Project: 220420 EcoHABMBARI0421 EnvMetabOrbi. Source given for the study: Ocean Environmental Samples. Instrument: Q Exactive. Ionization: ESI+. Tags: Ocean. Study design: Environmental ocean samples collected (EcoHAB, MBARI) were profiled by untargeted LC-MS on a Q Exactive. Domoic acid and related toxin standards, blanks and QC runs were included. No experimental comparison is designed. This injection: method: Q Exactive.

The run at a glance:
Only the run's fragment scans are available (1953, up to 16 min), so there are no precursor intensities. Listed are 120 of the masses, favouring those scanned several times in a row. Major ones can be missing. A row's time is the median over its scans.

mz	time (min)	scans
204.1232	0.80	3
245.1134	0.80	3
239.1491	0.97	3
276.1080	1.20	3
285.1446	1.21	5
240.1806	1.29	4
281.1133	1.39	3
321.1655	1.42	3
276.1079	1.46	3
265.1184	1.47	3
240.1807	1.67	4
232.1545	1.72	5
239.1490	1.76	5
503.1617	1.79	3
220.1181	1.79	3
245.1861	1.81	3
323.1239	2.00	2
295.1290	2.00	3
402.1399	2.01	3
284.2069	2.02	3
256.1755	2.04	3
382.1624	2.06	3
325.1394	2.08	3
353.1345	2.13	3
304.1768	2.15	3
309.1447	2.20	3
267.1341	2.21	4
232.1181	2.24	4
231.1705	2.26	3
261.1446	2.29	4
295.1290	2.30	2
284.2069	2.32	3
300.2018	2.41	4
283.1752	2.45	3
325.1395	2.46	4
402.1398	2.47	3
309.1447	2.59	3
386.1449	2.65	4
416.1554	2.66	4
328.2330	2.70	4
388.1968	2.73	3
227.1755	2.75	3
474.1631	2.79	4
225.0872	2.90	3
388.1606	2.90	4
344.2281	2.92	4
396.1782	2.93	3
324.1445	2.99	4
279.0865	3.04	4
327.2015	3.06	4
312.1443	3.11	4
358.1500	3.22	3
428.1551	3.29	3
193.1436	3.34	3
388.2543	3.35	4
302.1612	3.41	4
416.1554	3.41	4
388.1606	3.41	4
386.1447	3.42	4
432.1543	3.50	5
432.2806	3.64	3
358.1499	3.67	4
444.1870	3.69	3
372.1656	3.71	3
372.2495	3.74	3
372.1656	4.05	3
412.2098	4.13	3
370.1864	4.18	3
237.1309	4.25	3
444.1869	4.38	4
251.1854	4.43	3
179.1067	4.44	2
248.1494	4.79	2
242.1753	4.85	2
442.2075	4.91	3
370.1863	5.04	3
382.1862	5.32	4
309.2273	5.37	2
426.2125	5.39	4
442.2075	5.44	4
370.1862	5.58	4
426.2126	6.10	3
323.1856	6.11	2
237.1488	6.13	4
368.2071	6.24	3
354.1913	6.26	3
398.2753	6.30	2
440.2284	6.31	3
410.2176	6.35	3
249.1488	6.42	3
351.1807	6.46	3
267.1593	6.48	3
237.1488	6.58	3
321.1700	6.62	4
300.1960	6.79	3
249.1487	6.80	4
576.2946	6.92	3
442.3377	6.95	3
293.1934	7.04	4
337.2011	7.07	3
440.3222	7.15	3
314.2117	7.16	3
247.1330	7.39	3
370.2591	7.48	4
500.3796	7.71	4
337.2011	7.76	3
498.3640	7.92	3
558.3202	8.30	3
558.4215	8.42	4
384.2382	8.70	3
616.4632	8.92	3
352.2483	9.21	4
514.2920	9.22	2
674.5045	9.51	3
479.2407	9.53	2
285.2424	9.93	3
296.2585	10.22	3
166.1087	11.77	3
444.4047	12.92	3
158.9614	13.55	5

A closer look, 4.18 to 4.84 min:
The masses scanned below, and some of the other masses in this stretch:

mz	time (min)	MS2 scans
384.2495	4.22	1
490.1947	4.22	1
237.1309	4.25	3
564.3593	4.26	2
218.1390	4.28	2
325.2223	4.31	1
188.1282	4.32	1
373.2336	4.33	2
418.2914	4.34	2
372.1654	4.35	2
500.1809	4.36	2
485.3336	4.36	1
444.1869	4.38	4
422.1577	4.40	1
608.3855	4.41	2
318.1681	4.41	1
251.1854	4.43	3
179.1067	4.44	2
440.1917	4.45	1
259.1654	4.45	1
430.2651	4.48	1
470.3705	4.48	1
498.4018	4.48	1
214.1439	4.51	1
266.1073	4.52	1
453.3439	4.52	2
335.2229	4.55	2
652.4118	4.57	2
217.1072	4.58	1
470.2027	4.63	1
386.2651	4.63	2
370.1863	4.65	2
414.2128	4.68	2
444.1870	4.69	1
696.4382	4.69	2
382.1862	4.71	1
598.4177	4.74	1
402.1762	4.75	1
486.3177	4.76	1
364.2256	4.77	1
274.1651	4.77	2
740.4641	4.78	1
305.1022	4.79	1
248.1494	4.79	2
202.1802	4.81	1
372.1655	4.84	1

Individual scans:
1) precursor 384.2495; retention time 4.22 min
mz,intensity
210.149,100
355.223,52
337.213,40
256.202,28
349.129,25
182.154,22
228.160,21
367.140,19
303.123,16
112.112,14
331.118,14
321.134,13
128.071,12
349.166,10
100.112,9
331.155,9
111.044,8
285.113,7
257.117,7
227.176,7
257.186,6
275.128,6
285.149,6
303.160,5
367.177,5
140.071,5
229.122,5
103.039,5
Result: Ion formula probably C19H34N3O5+.
Assigned peaks: 100.112 C6H14N+; 103.039 C4H7O3+; 111.044 C6H7O2+; 112.112 C7H14N+; 128.071 C6H10NO2+; 140.071 C7H10NO2+; 182.154 C11H20NO+; 210.149 C12H20NO2+; 227.176 C12H23N2O2+; 228.160 C12H22NO3+; 256.202 C13H26N3O2+; 257.186 C13H25N2O3+; 337.213 C18H29N2O4+; 355.223 C18H31N2O5+

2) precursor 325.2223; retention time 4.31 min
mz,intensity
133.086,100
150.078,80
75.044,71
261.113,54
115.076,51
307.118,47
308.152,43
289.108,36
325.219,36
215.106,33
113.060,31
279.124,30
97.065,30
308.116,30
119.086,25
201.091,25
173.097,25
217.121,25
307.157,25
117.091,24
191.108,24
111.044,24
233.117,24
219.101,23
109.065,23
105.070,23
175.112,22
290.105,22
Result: Ion formula probably C15H33O7+.

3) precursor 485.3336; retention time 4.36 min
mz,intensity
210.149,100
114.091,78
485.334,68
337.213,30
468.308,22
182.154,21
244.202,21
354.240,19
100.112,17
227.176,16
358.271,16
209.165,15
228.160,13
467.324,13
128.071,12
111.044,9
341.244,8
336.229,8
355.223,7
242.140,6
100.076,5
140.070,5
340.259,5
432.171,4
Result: C24H45N4O6+; most likely C24H44N4O6 as [M+H]+. No structure assigned. Likely class: Fatty Acyls.
Assigned peaks: 100.076 C5H10NO+; 100.112 C6H14N+; 111.044 C6H7O2+; 114.091 C6H12NO+; 128.071 C6H10NO2+; 140.070 C7H10NO2+; 182.154 C11H20NO+; 209.165 C12H21N2O+; 210.149 C12H20NO2+; 227.176 C12H23N2O2+; 228.160 C12H22NO3+; 242.140 C12H20NO4+; 244.202 C12H26N3O2+; 336.229 C18H30N3O3+; 337.213 C18H29N2O4+; 340.259 C18H34N3O3+; 341.244 C18H33N2O4+; 354.240 C18H32N3O4+; 355.223 C18H31N2O5+; 358.271 C18H36N3O4+; 467.324 C24H43N4O5+; 468.308 C24H42N3O6+; 485.334 C24H45N4O6+ (precursor)

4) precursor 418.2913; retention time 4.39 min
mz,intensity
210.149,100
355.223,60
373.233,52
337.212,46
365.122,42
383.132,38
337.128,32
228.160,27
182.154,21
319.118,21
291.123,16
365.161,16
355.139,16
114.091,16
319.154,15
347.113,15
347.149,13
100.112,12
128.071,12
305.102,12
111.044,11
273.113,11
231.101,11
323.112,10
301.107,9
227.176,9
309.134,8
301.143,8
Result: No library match. Candidate ion formulas, none certain: C20H40N3O6+, score 0.21. Precursor loses C2H7N to 373.233. Small ions: 128.071 C6H10NO2+, 114.091 C6H12NO+, 111.044 C6H7O2+, 100.112 C6H14N+.

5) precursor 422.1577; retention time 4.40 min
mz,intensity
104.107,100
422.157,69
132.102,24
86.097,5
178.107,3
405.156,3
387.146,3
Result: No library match. Candidate ion formulas, none certain: C17H29NO9P+, score 0.31; C18H29ClNO8+, score 0.16; C19H29KNO7+, score 0.11. Small ions: 132.102 C6H14NO2+, 104.107 C5H14NO+, 86.097 C5H12N+. Possible markers: 104.107 (choline).

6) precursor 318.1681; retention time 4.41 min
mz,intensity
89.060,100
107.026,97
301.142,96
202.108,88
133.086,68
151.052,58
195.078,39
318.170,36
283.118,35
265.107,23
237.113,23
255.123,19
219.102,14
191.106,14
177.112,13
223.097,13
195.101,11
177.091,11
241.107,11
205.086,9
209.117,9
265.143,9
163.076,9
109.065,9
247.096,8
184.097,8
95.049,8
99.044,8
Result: The ion is C12H29ClNO6+.
Assigned peaks: 89.060 C4H9O2+; 95.049 C6H7O+; 99.044 C5H7O2+; 107.026 C4H8ClO+; 109.065 C7H9O+; 133.086 C6H13O3+; 151.052 C6H12ClO2+; 301.142 C12H26ClO6+; 318.170 C12H29ClNO6+ (precursor)

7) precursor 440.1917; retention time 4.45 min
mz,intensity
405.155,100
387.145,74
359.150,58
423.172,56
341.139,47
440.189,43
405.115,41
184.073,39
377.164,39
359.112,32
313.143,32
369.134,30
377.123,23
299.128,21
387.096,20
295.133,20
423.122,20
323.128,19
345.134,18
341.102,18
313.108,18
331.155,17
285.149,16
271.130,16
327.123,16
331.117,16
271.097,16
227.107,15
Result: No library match. Candidate ion formulas, none certain: C21H30NO9+, score 0.54. Under C21H30NO9+: fragments: 405.155 C21H25O8+, 387.145 C21H23O7+, 377.123 C19H21O8+, 369.134 C21H21O6+, 359.150 C20H23O6+, 359.112 C19H19O7+, 345.134 C19H21O6+, 341.139 C20H21O5+, 341.102 C19H17O6+, 331.155 C19H23O5+, 327.123 C19H19O5+, 323.128 C20H19O4+, 313.143 C19H21O4+, 313.108 C18H17O5+, 299.128 C18H19O4+, 295.133 C19H19O3+, 285.149 C18H21O3+, 227.107 C15H15O2+. Precursor loses H2O + NH3 to 405.155.

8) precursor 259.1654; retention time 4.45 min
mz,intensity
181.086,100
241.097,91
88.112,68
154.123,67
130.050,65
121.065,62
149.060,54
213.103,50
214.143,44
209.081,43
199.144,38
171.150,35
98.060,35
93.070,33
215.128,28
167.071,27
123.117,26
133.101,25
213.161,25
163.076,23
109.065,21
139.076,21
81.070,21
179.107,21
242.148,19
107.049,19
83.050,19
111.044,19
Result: C12H23N2O4+; most likely C12H22N2O4 as [M+H]+. No structure assigned. Likely class: Carboxylic acids and derivatives.
Assigned peaks: 81.070 C6H9+; 83.050 C5H7O+; 88.112 C5H14N+; 93.070 C7H9+; 98.060 C5H8NO+; 107.049 C7H7O+; 109.065 C7H9O+; 111.044 C6H7O2+; 121.065 C8H9O+; 123.117 C9H15+; 130.050 C5H8NO3+; 133.101 C10H13+; 139.076 C8H11O2+; 149.060 C9H9O2+; 154.123 C9H16NO+; 163.076 C10H11O2+; 167.071 C9H11O3+; 171.150 C9H19N2O+; 179.107 C11H15O2+; 181.086 C10H13O3+; 199.144 C10H19N2O2+; 213.161 C11H21N2O2+; 214.143 C11H20NO3+; 215.128 C11H19O4+

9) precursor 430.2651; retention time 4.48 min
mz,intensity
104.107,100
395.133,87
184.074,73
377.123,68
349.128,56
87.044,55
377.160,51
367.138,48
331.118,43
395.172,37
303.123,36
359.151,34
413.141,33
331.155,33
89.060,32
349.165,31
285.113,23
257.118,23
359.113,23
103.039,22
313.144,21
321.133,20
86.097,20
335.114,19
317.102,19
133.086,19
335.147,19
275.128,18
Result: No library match. Formula: undetermined. Small ions: 133.086 C6H13O3+, 104.107 C5H14NO+, 103.039 C4H7O3+, 89.060 C4H9O2+, 87.044 C4H7O2+, 86.097 C5H12N+. Possible markers: 133.086 (polyethylene glycol unit), 104.107 (choline), 89.060 (polyethylene glycol unit).

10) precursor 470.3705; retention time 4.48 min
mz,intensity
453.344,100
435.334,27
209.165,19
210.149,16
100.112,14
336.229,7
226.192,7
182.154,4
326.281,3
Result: Tentatively O=C1CCCCC(=O)NCCCCCCNC(=O)CCCCC(=O)NCCCCCCN1 (C24H44N4O4, [M+NH4]+). Likely class: Lactams.
Assigned peaks: 100.112 C6H14N+; 182.154 C11H20NO+; 209.165 C12H21N2O+; 210.149 C12H20NO2+; 226.192 C12H24N3O+; 435.334 C24H43N4O3+; 453.344 C24H45N4O4+
Possible structures for C24H44N4O4 [M+NH4]+ (probability): O=C1CCCCC(=O)NCCCCCCNC(=O)CCCCC(=O)NCCCCCCN1 0.68; other 0.32

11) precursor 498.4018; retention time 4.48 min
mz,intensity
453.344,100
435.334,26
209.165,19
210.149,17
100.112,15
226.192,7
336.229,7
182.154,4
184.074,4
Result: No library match. Formula: undetermined. Precursor loses C2H7N to 453.344. Small ions: 100.112 C6H14N+.

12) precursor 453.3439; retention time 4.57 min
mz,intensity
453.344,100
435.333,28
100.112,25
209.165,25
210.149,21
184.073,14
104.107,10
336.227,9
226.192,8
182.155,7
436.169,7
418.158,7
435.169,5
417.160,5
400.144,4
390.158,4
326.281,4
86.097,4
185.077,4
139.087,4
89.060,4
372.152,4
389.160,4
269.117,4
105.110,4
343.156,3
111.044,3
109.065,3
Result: Comes out with scan 10, and together they fit one molecule, C24H44N4O4, as [M+NH4]+ there and [M+H]+ here. From this scan alone: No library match. Candidate ion formulas, none certain: C24H45N4O4+, score 0.89. The first would be C24H44N4O4 as [M+H]+. Under C24H45N4O4+: assigned ions: 435.333 C24H43N4O3+, 326.281 C18H36N3O2+, 226.192 C12H24N3O+, 210.149 C12H20NO2+, 209.165 C12H21N2O+, 182.155 C11H20NO+, 139.087 C7H11N2O+, 111.044 C6H7O2+, 109.065 C7H9O+, 104.107 C5H14NO+, 100.112 C6H14N+, 86.097 C5H12N+. Precursor loses H2O to 435.333.

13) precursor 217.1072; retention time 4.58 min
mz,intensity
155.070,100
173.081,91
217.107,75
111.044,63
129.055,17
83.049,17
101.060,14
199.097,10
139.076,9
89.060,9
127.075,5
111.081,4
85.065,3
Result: The ion is C10H17O5+.
Assigned peaks: 83.049 C5H7O+; 89.060 C4H9O2+; 101.060 C5H9O2+; 111.044 C6H7O2+; 127.075 C7H11O2+; 129.055 C6H9O3+; 139.076 C8H11O2+; 155.070 C8H11O3+; 173.081 C8H13O4+; 199.097 C10H15O4+; 217.107 C10H17O5+ (precursor)

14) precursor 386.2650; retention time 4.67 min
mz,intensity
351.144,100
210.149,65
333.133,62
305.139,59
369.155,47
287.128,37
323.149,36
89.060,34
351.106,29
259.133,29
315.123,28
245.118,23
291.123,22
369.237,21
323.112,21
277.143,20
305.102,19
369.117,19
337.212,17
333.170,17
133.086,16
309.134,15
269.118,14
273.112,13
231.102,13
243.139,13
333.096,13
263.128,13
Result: The ion is C19H36N3O5+. This scan alone may not settle the call. Much of the strong signal is not assigned to this ion.

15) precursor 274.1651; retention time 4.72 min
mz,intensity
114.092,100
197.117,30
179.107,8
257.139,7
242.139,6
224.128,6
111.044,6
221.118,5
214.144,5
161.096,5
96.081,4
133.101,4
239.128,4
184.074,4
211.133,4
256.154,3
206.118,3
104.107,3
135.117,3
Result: The ion is C13H24NO5+.
Assigned peaks: 96.081 C6H10N+; 111.044 C6H7O2+; 114.092 C6H12NO+; 133.101 C10H13+; 161.096 C11H13O+; 179.107 C11H15O2+; 197.117 C11H17O3+; 214.144 C11H20NO3+; 221.118 C13H17O3+; 224.128 C12H18NO3+; 239.128 C13H19O4+; 242.139 C12H20NO4+; 257.139 C13H21O5+

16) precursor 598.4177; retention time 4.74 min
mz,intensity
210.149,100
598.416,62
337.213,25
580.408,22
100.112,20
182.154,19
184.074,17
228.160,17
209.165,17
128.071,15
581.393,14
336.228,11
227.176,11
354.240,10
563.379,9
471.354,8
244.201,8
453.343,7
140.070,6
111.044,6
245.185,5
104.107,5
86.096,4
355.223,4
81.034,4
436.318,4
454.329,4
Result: C30H56N5O7+; most likely C30H55N5O7 as [M+H]+. No structure assigned.
Assigned peaks: 81.034 C5H5O+; 86.096 C5H12N+; 100.112 C6H14N+; 104.107 C5H14NO+; 111.044 C6H7O2+; 128.071 C6H10NO2+; 140.070 C7H10NO2+; 182.154 C11H20NO+; 209.165 C12H21N2O+; 210.149 C12H20NO2+; 227.176 C12H23N2O2+; 228.160 C12H22NO3+; 244.201 C12H26N3O2+; 336.228 C18H30N3O3+; 337.213 C18H29N2O4+; 354.240 C18H32N3O4+; 355.223 C18H31N2O5+; 436.318 C24H42N3O4+; 471.354 C24H47N4O5+; 580.408 C30H54N5O6+; 598.416 C30H56N5O7+ (precursor)

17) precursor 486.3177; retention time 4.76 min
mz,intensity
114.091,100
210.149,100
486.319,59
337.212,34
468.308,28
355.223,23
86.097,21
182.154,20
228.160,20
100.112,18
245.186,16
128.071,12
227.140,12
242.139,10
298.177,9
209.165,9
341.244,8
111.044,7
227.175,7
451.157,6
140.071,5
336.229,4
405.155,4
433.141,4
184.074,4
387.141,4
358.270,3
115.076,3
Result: [M+H]+ of C24H43N3O7; a weak lead is O=C(O)CCCCCNC(=O)CCCCCNC(=O)CCCCCNC(=O)CCCCC(=O)O or something close to it. Likely class: Carboxylic acids and derivatives.
Assigned peaks: 86.097 C5H12N+; 100.112 C6H14N+; 111.044 C6H7O2+; 114.091 C6H12NO+; 128.071 C6H10NO2+; 140.071 C7H10NO2+; 182.154 C11H20NO+; 209.165 C12H21N2O+; 210.149 C12H20NO2+; 227.140 C11H19N2O3+; 227.175 C12H23N2O2+; 228.160 C12H22NO3+; 242.139 C12H20NO4+; 245.186 C12H25N2O3+; 298.177 C14H24N3O4+; 336.229 C18H30N3O3+; 337.212 C18H29N2O4+; 341.244 C18H33N2O4+; 355.223 C18H31N2O5+; 468.308 C24H42N3O6+; 486.319 C24H44N3O7+ (precursor)
Possible structures for C24H43N3O7 [M+H]+ (probability): O=C(O)CCCCCNC(=O)CCCCCNC(=O)CCCCCNC(=O)CCCCC(=O)O 0.18; other 0.82

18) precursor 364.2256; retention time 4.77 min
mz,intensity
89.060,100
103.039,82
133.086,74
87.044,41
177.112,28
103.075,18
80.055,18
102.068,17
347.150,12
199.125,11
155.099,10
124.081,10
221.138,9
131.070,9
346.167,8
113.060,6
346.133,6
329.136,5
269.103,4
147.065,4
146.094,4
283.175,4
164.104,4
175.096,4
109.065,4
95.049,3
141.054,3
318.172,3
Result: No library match. Formula: undetermined. Small ions: 133.086 C6H13O3+, 131.070 C6H11O3+, 113.060 C6H9O2+, 103.075 C5H11O2+, 103.039 C4H7O3+, 89.060 C4H9O2+, 87.044 C4H7O2+. Possible markers: 133.086 (polyethylene glycol unit), 89.060 (polyethylene glycol unit).

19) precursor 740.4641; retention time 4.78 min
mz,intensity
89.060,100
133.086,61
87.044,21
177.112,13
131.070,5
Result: Likely HO-PEG16-OH, OCCOCCOCCOCCOCCOCCOCCOCCOCCOCCOCCOCCOCCOCCOCCOCCO (C32H66O17, [M+NH4]+). Likely class: Organooxygen compounds.
Assigned peaks: 87.044 C4H7O2+; 89.060 C4H9O2+ (piece *CCOCCO); 131.070 C6H11O3+; 133.086 C6H13O3+ (piece *CCOCCOCCO); 177.112 C8H17O4+ (piece *CCOCCOCCOCCO)
Possible structures for C32H66O17 [M+NH4]+ (probability): HO-PEG16-OH, OCCOCCOCCOCCOCCOCCOCCOCCOCCOCCOCCOCCOCCOCCOCCOCCO 0.84; other 0.16

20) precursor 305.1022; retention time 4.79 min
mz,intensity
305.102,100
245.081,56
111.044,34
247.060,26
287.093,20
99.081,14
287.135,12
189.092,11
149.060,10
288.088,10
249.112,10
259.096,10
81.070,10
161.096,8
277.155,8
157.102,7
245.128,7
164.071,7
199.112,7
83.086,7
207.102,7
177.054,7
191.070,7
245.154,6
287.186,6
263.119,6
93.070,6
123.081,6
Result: The ion is C16H17O6+.
Assigned peaks: 81.070 C6H9+; 83.086 C6H11+; 93.070 C7H9+; 99.081 C6H11O+; 111.044 C6H7O2+; 123.081 C8H11O+; 149.060 C9H9O2+; 157.102 C12H13+; 161.096 C11H13O+; 177.054 C10H9O3+; 189.092 C12H13O2+; 191.070 C11H11O3+; 199.112 C14H15O+; 207.102 C12H15O3+; 245.081 C14H13O4+; 247.060 C13H11O5+; 249.112 C14H17O4+; 259.096 C15H15O4+; 305.102 C16H17O6+ (precursor)

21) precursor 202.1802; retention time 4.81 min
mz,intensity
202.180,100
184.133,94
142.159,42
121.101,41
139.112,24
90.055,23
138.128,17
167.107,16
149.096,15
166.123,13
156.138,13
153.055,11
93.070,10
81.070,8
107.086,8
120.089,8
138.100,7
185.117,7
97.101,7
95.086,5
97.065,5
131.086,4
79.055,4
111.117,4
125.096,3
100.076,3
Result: C11H24NO2+; most likely C11H23NO2 as [M+H]+. No structure assigned.
Assigned peaks: 79.055 C6H7+; 81.070 C6H9+; 90.055 C3H8NO2+; 93.070 C7H9+; 95.086 C7H11+; 97.065 C6H9O+; 97.101 C7H13+; 107.086 C8H11+; 111.117 C8H15+; 121.101 C9H13+; 138.128 C9H16N+; 139.112 C9H15O+; 142.159 C9H20N+; 156.138 C9H18NO+; 202.180 C11H24NO2+ (precursor)

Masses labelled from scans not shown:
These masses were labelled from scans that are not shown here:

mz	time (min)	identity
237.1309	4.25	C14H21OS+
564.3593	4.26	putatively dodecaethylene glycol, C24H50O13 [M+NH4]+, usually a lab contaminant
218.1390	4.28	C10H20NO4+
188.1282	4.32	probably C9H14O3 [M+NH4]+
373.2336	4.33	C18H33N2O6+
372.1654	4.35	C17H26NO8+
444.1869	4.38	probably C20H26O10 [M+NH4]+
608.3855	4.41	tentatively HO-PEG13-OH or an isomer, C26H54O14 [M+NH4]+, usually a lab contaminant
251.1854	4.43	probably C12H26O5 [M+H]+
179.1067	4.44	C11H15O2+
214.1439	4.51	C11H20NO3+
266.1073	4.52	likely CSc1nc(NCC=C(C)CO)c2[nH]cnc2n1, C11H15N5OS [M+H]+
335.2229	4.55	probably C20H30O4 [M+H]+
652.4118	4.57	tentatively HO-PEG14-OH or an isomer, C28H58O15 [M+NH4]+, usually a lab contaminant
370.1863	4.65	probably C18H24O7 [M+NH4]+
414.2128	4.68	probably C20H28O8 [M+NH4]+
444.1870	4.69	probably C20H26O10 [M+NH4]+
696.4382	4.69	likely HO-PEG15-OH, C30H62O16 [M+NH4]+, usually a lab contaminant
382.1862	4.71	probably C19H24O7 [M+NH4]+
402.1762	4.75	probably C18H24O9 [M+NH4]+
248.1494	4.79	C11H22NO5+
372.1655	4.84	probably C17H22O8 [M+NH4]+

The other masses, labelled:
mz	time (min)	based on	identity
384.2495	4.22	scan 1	tentatively C19H34N3O5+
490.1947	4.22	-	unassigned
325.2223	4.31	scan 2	tentatively C15H33O7+
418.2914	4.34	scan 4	unassigned
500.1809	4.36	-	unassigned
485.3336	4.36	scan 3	probably C24H44N4O6 [M+H]+
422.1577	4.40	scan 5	unassigned
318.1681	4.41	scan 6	C12H29ClNO6+
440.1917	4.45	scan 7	unassigned
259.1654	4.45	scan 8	probably C12H22N2O4 [M+H]+
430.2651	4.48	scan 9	unassigned
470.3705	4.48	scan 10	tentatively O=C1CCCCC(=O)NCCCCCCNC(=O)CCCCC(=O)NCCCCCCN1, C24H44N4O4 [M+NH4]+, usually a lab contaminant
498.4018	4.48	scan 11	unassigned
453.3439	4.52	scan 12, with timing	probably [M+H]+ of the molecule that gives 470.3705 (tentatively O=C1CCCCC(=O)NCCCCCCNC(=O)CCCCC(=O)NCCCCCCN1), usually a lab contaminant
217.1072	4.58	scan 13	C10H17O5+
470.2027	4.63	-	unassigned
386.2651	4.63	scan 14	probably C19H36N3O5+ (the spectrum may be mixed)
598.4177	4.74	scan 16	probably C30H55N5O7 [M+H]+
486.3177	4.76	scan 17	tentatively O=C(O)CCCCCNC(=O)CCCCCNC(=O)CCCCCNC(=O)CCCCC(=O)O or an isomer, C24H43N3O7 [M+H]+, usually a lab contaminant
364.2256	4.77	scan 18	unassigned
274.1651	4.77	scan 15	C13H24NO5+
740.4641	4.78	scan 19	likely HO-PEG16-OH, C32H66O17 [M+NH4]+, usually a lab contaminant
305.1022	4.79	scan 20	C16H17O6+
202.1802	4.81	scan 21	probably C11H23NO2 [M+H]+

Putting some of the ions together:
- At 4.48 min, 2 masses probably come from one molecule, tentatively O=C1CCCCC(=O)NCCCCCCNC(=O)CCCCC(=O)NCCCCCCN1 (C24H44N4O4), usually a lab contaminant: 470.3705 [M+NH4]+ and 453.3439 [M+H]+.